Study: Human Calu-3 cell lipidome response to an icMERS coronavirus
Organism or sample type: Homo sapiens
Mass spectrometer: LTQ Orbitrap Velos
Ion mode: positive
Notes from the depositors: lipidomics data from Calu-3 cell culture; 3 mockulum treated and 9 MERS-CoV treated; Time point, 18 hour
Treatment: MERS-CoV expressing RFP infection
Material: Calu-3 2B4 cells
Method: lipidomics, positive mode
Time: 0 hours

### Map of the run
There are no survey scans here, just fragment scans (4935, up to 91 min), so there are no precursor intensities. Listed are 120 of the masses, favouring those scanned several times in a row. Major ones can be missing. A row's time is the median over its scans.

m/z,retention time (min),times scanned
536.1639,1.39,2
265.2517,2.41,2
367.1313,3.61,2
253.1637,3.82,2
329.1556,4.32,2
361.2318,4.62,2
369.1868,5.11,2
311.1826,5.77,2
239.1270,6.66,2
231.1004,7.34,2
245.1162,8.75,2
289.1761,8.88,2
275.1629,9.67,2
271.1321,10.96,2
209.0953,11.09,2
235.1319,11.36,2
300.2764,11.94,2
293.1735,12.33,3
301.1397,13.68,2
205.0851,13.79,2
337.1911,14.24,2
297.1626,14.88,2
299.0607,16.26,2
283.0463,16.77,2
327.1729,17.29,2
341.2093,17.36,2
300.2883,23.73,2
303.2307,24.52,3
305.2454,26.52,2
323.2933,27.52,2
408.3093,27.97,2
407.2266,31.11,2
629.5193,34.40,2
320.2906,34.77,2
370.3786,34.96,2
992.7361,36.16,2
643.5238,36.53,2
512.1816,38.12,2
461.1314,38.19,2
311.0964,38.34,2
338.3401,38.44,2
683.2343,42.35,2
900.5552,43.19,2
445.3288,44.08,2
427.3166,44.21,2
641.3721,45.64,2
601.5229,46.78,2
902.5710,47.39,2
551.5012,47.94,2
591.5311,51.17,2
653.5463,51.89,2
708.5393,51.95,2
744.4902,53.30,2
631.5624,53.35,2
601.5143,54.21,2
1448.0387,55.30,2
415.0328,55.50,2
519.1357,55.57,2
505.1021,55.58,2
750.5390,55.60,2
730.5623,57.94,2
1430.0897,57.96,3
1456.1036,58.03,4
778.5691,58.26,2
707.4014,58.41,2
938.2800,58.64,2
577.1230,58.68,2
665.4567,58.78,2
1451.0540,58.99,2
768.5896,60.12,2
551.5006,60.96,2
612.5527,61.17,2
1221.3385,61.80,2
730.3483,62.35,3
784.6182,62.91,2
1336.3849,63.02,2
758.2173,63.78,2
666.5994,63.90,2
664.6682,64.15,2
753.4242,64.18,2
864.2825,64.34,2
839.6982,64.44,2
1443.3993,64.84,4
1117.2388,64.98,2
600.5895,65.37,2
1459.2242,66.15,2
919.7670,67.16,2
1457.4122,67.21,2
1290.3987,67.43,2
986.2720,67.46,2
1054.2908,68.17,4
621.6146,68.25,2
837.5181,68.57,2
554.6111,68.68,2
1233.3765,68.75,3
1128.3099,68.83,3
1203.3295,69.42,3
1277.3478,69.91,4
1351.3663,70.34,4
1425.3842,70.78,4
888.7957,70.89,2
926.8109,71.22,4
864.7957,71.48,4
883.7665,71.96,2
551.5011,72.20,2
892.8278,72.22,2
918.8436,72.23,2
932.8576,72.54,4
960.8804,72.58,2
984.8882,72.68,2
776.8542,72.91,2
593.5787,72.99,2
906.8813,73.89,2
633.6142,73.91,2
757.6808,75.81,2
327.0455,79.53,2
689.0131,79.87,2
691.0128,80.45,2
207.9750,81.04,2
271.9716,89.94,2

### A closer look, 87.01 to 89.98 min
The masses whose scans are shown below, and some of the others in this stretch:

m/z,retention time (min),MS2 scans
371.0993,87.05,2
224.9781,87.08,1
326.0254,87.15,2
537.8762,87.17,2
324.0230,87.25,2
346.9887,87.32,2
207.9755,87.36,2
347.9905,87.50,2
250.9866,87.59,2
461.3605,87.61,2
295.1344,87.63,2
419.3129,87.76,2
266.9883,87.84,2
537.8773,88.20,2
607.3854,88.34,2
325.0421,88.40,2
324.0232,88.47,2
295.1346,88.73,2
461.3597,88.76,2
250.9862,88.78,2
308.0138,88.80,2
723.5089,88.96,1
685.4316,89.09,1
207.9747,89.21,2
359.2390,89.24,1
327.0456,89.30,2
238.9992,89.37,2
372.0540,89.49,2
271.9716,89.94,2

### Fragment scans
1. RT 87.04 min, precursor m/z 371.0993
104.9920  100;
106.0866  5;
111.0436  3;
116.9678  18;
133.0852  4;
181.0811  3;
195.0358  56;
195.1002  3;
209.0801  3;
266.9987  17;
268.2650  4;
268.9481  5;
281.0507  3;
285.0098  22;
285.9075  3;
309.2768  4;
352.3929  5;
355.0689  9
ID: Likely siloxane background ion.

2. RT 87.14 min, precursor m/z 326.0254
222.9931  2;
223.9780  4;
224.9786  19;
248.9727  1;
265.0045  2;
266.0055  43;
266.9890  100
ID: Tentative formulas, best first: C14H7F3NO5+ 0.32; C12H12N3O4S2+ 0.20. Precursor loses C2H4O2 to 266.0055.

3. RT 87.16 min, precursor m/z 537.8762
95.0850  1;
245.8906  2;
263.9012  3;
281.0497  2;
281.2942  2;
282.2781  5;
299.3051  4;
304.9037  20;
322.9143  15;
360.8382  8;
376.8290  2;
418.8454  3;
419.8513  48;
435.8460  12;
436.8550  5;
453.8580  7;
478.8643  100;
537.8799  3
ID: Likely inorganic or metal-containing ion.

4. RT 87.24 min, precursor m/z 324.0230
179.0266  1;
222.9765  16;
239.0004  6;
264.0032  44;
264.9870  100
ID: Tentative formulas, best first: C8H16KNO8P+ 0.45. Precursor loses C2H4O2 to 264.0032.

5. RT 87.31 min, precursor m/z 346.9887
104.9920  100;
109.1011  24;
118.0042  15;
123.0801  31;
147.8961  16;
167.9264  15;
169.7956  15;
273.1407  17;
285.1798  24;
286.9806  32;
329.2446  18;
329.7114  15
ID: Low-mass fragments fit 123.0801 C8H11O+, 109.1011 C8H13+.

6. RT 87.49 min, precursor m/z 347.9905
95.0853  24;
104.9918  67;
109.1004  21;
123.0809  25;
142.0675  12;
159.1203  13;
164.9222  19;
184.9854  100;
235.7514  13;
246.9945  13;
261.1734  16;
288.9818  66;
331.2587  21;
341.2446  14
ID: Low-mass fragments fit 123.0809 C8H11O+, 109.1004 C8H13+, 95.0853 C7H11+.

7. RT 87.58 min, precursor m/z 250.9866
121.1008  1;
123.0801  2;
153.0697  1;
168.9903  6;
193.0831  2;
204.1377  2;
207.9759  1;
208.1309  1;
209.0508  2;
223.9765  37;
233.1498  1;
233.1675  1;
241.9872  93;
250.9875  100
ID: Likely inorganic or metal-containing ion.

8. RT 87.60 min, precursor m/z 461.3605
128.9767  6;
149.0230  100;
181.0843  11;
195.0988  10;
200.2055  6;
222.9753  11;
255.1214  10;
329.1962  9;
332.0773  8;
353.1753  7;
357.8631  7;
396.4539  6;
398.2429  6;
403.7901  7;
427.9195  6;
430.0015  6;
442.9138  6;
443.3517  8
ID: Tentative formulas, best first: C29H49O4+ 0.15.

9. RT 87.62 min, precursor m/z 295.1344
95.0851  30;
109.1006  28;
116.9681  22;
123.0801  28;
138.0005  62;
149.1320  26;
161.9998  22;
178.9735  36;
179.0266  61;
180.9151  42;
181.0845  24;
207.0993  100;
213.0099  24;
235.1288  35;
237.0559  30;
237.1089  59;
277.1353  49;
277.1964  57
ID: Low-mass fragments fit 149.1320 C11H17+, 123.0801 C8H11O+, 109.1006 C8H13+, 95.0851 C7H11+.

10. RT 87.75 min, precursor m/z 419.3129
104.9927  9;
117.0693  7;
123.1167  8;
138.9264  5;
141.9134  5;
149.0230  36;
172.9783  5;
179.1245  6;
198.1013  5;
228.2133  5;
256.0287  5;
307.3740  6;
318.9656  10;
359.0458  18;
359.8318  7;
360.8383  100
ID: C26H43O4+; most likely C26H42O4 as [M+H]+. No structure assigned.

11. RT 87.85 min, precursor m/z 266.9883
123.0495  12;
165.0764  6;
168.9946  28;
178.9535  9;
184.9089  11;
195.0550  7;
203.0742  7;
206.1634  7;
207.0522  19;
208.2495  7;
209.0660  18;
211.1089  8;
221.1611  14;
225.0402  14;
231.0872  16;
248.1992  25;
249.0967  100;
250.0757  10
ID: Likely inorganic or metal-containing ion. This scan alone may not settle the call.

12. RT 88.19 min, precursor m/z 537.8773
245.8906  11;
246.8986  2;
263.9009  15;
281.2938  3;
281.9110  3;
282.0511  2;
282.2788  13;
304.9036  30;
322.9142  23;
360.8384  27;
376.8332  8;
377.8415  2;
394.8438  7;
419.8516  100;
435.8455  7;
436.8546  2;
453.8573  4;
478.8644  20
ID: Likely inorganic or metal-containing ion.

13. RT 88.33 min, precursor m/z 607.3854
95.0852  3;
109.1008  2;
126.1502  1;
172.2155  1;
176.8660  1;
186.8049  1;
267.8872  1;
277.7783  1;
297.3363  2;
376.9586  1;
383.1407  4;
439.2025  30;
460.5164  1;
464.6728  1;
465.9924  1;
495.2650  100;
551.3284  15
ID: C38H56O4P+; most likely C38H55O4P as [M+H]+. No structure assigned.
Peak formulas, by exact mass: 439.2025 = C26H32O4P+ | 495.2650 = C30H40O4P+ | 551.3284 = C34H48O4P+ (loss of C4H8)
Ranked candidates for C38H55O4P [M+H]+: 0.16 CC(C)(C)c1ccc(OP(=O)(Oc2ccc(C(C)(C)C)cc2C(C)(C)C)Oc2ccc(C(C)(C)C)cc2C(C)(C)C)cc1 (in silico) | 0.04 (2-tert-butylphenyl) bis(2,4-ditert-butylphenyl) phosphate, CC(C)(C)c1ccc(OP(=O)(Oc2ccccc2C(C)(C)C)Oc2ccc(C(C)(C)C)cc2C(C)(C)C)c(C(C)(C)C)c1 | 0.80 something else

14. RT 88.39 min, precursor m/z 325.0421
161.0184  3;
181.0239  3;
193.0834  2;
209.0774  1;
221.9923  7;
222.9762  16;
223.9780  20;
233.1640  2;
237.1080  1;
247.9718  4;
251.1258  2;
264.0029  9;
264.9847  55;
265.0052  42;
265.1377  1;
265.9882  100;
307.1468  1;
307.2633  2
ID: Reads as calcium adduct ion (CaC16H15NO2S+).

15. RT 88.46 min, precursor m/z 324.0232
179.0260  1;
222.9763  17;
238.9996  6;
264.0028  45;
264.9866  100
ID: Tentative formulas, best first: C11H12NNaO7P+ 0.14. Precursor loses C2H4O2 to 264.0028.

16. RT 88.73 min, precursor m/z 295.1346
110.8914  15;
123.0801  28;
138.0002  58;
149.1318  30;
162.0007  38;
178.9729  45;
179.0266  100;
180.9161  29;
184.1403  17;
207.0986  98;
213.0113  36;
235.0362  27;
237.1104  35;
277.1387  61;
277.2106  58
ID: Low-mass fragments fit 149.1318 C11H17+, 123.0801 C8H11O+.

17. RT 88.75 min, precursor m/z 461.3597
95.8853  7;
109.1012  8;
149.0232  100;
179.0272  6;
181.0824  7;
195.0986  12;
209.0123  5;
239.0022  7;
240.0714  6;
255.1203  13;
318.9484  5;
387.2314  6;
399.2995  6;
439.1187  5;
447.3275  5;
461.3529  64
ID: Tentative formulas, best first: C29H49O4+ 0.09. Low-mass fragments fit 109.1012 C8H13+.

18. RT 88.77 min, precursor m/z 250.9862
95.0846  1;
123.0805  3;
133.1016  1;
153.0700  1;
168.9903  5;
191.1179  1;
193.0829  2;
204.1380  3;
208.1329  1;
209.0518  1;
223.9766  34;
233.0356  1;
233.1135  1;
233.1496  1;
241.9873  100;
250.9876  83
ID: Likely inorganic or metal-containing ion.

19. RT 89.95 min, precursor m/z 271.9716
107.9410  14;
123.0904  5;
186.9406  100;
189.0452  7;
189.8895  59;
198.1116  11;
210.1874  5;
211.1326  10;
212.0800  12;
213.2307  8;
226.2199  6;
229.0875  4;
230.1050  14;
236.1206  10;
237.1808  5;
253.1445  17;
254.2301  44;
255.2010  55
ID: Reads as salt cluster ion (C4H6NO7Na4+). This scan alone may not settle the call.

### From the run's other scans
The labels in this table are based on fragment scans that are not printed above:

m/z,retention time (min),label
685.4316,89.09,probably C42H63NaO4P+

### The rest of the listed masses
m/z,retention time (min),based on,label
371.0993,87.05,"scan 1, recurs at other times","probably a siloxane background ion (perhaps background, or a peak's tail)"
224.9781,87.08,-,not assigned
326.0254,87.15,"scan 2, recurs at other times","not assigned (perhaps background, or a peak's tail)"
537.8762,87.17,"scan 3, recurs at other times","probably an inorganic or metal-containing ion (perhaps background, or a peak's tail)"
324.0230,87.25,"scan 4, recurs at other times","not assigned (perhaps background, or a peak's tail)"
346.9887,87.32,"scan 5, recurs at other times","not assigned (perhaps background, or a peak's tail)"
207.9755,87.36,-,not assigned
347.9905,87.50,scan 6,not assigned
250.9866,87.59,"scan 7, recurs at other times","probably an inorganic or metal-containing ion (perhaps background, or a peak's tail)"
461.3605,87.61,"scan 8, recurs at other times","not assigned (perhaps background, or a peak's tail)"
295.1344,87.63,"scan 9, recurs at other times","not assigned (perhaps background, or a peak's tail)"
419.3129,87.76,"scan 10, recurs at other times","probably C26H42O4 [M+H]+ (perhaps background, or a peak's tail)"
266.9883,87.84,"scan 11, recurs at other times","probably an inorganic or metal-containing ion (perhaps background, or a peak's tail)"
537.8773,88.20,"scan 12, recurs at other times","probably an inorganic or metal-containing ion (perhaps background, or a peak's tail)"
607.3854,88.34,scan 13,probably C38H55O4P [M+H]+
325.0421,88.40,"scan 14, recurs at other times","probably a calcium adduct ion (perhaps background, or a peak's tail)"
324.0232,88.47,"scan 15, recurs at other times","not assigned (perhaps background, or a peak's tail)"
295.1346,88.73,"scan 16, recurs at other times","not assigned (perhaps background, or a peak's tail)"
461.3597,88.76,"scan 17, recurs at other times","not assigned (perhaps background, or a peak's tail)"
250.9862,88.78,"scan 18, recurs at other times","probably an inorganic or metal-containing ion (perhaps background, or a peak's tail)"
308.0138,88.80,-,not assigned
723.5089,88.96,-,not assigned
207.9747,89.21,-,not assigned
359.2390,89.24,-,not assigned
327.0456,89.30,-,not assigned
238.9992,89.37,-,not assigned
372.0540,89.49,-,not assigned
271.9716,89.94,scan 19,probably a salt cluster ion